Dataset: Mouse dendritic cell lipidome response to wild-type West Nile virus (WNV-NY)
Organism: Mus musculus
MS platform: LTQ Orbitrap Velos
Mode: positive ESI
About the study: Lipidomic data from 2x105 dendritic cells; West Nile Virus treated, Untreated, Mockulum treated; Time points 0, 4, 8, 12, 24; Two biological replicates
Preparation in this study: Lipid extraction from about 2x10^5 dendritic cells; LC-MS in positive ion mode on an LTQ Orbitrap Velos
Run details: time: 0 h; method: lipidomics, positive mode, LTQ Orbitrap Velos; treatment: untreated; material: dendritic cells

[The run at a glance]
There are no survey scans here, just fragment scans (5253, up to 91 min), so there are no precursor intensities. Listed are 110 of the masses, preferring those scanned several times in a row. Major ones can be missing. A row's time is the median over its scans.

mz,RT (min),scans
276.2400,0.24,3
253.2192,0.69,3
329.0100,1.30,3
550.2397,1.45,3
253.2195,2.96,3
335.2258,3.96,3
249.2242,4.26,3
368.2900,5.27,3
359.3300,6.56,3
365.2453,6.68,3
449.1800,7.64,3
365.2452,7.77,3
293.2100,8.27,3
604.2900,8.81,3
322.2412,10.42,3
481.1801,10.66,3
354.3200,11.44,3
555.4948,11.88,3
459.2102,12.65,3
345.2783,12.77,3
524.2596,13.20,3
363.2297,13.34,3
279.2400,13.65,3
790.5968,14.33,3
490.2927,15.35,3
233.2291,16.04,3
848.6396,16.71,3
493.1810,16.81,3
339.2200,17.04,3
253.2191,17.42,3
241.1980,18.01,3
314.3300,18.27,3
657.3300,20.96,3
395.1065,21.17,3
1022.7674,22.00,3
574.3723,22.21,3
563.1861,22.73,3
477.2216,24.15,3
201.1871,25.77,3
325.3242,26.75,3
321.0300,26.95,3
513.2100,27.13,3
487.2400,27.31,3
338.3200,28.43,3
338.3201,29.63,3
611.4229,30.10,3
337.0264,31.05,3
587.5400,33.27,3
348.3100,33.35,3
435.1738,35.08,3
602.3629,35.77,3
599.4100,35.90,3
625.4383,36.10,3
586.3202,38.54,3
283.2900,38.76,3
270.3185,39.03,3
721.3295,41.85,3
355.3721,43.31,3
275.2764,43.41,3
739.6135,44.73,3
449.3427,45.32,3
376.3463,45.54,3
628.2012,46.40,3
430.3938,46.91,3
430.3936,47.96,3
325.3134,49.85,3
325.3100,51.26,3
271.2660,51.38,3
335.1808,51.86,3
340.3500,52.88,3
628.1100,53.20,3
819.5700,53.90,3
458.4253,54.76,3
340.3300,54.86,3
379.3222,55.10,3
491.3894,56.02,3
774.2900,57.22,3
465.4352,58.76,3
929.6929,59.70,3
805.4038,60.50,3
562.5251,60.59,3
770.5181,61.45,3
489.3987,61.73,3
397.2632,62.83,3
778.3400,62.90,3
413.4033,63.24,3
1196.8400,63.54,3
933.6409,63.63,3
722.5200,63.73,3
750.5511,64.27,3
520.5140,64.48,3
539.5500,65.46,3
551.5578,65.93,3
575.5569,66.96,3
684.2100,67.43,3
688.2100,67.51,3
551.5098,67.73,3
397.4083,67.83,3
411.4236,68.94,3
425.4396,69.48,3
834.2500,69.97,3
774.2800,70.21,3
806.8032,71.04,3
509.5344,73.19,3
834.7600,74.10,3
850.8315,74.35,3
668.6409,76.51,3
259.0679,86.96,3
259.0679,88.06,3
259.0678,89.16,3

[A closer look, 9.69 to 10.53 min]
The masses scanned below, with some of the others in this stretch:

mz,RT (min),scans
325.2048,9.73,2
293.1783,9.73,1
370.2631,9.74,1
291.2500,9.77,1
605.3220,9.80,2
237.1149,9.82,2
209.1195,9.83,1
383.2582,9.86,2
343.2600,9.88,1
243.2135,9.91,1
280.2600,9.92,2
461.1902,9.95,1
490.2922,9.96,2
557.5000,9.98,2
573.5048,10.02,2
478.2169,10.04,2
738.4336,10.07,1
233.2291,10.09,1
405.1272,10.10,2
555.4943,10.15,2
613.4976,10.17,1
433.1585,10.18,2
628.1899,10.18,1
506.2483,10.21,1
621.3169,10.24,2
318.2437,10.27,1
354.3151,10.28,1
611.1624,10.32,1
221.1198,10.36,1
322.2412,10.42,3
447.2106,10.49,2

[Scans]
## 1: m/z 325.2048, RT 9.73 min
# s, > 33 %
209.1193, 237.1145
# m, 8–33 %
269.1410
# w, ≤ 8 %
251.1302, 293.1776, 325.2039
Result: C18H29O5+; most likely C18H28O5 as [M+H]+. No structure assigned. Estimated probability 0.82.
Peak formulas, by exact mass:
m/z 209.1193 C12H17O3+
m/z 237.1145 C13H17O4+ (C5H12O lost)
m/z 269.1410 C14H21O5+ (C4H8 lost)
m/z 293.1776 C17H25O4+ (CH4O lost)
m/z 325.2039 precursor

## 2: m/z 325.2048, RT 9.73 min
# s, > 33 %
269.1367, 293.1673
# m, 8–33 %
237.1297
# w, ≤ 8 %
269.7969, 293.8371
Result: Best ion formula, uncertain: C18H29O5+. This scan alone may not settle the call. Much of the strong signal is not assigned to this ion.

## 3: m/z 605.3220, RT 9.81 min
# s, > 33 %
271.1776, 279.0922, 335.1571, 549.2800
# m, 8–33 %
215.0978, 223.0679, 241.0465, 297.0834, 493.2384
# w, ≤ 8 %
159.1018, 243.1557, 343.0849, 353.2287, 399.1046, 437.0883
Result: Likely Bis (2,4-di-tert-butylphenyl) pentaerythritol diphosphite, CC(C)(C)c1ccc(OP2OCC3(CO2)COP(Oc2ccc(C(C)(C)C)cc2C(C)(C)C)OC3)c(C(C)(C)C)c1 (C33H50O6P2, [M+H]+). Estimated probability 0.73. Class: Benzene and substituted derivatives. This scan alone may not settle the call.
Structure candidates for C33H50O6P2 [M+H]+, most likely first:
Bis (2,4-di-tert-butylphenyl) pentaerythritol diphosphite, CC(C)(C)c1ccc(OP2OCC3(CO2)COP(Oc2ccc(C(C)(C)C)cc2C(C)(C)C)OC3)c(C(C)(C)C)c1 (0.73)
something else (0.27)
Peak formulas, by exact mass:
m/z 215.0978 C7H21O3P2+
m/z 279.0922 C11H21O4P2+
m/z 353.2287 C20H34O3P+

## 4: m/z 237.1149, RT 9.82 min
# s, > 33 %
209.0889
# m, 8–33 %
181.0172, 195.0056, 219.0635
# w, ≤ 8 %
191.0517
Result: Ion formula C13H17O4+; adduct and structure open. This scan alone may not settle the call. Much of the strong signal is not assigned to this ion.

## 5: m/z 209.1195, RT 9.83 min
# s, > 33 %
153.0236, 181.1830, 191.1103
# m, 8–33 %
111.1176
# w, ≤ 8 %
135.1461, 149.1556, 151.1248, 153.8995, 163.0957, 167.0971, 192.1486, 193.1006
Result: Ion formula C12H17O3+; adduct and structure open. May be an in-source fragment. Much of the strong signal is not assigned to this ion.

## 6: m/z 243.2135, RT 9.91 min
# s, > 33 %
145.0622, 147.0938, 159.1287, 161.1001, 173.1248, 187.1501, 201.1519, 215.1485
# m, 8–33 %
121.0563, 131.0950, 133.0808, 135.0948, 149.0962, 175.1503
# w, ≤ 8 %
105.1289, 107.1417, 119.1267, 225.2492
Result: Precursor loses C4H8 to 187.1501, C5H8 to 175.1503.

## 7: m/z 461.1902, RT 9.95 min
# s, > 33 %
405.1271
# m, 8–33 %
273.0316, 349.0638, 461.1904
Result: Candidate ion formulas, none certain: C28H30O4P+ 0.68. If right, neutral C28H29O4P, [M+H]+. Under C28H30O4P+: assigned product ions: 405.1271 C24H22O4P+, 349.0638 C20H14O4P+, 273.0316 C14H10O4P+. Precursor loses C4H8 to 405.1271.

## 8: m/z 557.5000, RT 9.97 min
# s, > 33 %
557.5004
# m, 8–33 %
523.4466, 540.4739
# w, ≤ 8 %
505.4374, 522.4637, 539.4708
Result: Precursor loses NH3 to 540.4739, H2O + NH3 to 522.4637.

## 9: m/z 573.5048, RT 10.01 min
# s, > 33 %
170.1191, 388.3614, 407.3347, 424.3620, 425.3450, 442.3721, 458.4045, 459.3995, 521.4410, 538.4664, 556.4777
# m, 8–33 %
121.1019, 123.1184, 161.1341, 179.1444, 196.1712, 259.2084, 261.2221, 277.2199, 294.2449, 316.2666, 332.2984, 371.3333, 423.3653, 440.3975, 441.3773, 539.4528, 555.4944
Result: Best ion formula, uncertain: C36H65N2O3+. Estimated probability 0.63.
Peak formulas, by exact mass:
m/z 121.1019 C9H13+
m/z 123.1184 C9H15+
m/z 161.1341 C12H17+
m/z 170.1191 C9H16NO2+
m/z 179.1444 C12H19O+
m/z 196.1712 C12H22NO+
m/z 259.2084 C18H27O+
m/z 277.2199 C18H29O2+
m/z 294.2449 C18H32NO2+
m/z 316.2666 C21H34NO+
m/z 332.2984 C22H38NO+
m/z 388.3614 C26H46NO+
m/z 407.3347 C24H43N2O3+
m/z 423.3653 C25H47N2O3+
m/z 441.3773 C30H49O2+
m/z 442.3721 C29H48NO2+
m/z 458.4045 C30H52NO2+
m/z 538.4664 C36H60NO2+ (H2O + NH3 lost)
m/z 555.4944 C36H63N2O2+ (H2O lost)
m/z 556.4777 C36H62NO3+ (NH3 lost)

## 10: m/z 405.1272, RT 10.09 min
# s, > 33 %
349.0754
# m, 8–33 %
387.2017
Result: Candidate ion formulas, none certain: C20H23Cl2N4O+ 0.10.

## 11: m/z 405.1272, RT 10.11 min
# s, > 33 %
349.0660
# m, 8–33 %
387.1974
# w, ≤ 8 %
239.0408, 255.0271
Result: Candidate ion formulas, none certain: C18H21N4O5S+ 0.09. Precursor loses C4H8 to 349.0660.

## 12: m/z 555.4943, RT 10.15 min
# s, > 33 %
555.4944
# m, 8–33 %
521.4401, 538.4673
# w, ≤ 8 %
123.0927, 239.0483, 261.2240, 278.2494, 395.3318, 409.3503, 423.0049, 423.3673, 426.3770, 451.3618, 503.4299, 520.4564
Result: Candidate ion formulas, none certain: C36H63N2O2+ 0.65. Under C36H63N2O2+: peaks explained: 538.4673 C36H60NO2+, 520.4564 C36H58NO+, 426.3770 C29H48NO+, 423.3673 C30H47O+, 409.3503 C29H45O+, 261.2240 C18H29O+. Precursor loses NH3 to 538.4673, H2O + NH3 to 520.4564.

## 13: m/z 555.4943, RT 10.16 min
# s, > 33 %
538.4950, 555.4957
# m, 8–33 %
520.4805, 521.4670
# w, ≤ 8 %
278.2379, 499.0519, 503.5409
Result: Candidate ion formulas, none certain: C36H63N2O2+ 0.23.

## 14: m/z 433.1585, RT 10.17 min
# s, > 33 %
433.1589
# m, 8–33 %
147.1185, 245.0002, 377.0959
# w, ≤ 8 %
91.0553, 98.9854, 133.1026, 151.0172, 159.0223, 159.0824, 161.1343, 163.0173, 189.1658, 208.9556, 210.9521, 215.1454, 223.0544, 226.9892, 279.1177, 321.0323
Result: Precursor loses C4H8 to 377.0959. Low-mass fragments fit 161.1343 C12H17+, 147.1185 C11H15+.

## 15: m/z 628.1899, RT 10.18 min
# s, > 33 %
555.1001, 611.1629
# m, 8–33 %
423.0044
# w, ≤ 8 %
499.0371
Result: Candidate ion formulas, none certain: C22H34N3O18+ 0.27; C25H35NNaO16+ 0.15; C20H39NO19P+ 0.10. Precursor loses NH3 to 611.1629.

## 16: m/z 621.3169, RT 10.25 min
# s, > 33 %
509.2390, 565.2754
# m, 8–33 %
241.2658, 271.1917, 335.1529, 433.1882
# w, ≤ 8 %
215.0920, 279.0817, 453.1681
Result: Ion formula C33H51O7P2+; adduct and structure open. This scan alone may not settle the call.

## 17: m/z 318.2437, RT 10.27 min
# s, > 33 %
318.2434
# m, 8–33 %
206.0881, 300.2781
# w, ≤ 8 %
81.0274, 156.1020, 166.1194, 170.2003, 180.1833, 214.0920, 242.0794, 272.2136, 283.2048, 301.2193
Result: Ion formula C18H33NNaO2+; adduct and structure open. This ion alone may not settle the call.

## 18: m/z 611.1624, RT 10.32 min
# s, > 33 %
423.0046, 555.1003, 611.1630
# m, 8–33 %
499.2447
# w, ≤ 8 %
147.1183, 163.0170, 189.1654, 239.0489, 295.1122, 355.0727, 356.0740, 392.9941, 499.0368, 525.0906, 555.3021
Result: Precursor loses C4H8 to 555.1003. Low-mass fragments fit 147.1183 C11H15+.

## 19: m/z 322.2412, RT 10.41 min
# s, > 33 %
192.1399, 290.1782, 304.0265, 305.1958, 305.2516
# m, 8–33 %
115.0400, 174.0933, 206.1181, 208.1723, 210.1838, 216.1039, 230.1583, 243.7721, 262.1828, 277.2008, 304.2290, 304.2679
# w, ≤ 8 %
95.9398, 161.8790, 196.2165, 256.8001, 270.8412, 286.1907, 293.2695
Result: Best ion formula, uncertain: C19H32NO3+. This scan alone may not settle the call.

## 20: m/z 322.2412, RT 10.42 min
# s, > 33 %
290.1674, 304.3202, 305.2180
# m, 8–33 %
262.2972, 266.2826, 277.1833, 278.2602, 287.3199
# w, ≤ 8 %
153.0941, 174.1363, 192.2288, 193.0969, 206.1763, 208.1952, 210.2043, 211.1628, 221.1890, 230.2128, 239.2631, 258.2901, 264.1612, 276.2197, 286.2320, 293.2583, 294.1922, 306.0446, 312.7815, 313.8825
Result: Best ion formula, uncertain: C19H32NO3+. This scan alone may not settle the call. Much of the strong signal is not assigned to this ion.

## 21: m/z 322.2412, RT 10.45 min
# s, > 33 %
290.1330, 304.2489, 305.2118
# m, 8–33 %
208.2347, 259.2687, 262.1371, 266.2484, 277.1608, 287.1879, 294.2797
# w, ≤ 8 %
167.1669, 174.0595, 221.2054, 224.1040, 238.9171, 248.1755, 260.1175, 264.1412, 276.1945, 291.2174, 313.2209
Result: Best ion formula, uncertain: C19H32NO3+. Much of the strong signal is not assigned to this ion.

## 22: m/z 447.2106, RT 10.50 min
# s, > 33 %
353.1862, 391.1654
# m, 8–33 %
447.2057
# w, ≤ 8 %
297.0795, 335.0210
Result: Candidate ion formulas, none certain: C17H35O13+ 0.14.

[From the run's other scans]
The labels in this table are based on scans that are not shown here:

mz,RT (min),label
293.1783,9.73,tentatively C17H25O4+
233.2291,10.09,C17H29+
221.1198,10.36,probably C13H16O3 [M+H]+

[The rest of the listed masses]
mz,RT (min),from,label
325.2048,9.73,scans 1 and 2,probably C18H28O5 [M+H]+
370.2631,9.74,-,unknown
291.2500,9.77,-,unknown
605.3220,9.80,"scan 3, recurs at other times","likely Bis (2,4-di-tert-butylphenyl) pentaerythritol diphosphite, C33H50O6P2 [M+H]+, usually a lab contaminant (perhaps background, or a peak's tail)"
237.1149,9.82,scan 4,probably C13H17O4+ (the spectrum may be mixed)
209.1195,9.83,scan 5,probably C12H17O3+ (the spectrum may be mixed)
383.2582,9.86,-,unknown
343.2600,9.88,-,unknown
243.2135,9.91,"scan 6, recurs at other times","unknown (perhaps background, or a peak's tail)"
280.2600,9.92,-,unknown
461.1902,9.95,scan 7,unknown
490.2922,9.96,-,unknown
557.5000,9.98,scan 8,unknown
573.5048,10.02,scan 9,tentatively C36H65N2O3+
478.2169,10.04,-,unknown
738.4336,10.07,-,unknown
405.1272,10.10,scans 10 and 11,unknown
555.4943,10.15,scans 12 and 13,unknown
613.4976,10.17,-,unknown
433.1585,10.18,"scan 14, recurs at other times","unknown (perhaps background, or a peak's tail)"
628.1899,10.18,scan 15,unknown
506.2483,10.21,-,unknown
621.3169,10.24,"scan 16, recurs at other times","probably C33H51O7P2+ (perhaps background, or a peak's tail)"
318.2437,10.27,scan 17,probably C18H33NNaO2+
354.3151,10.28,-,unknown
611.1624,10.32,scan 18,unknown
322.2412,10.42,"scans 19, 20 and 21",tentatively C19H32NO3+
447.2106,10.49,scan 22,unknown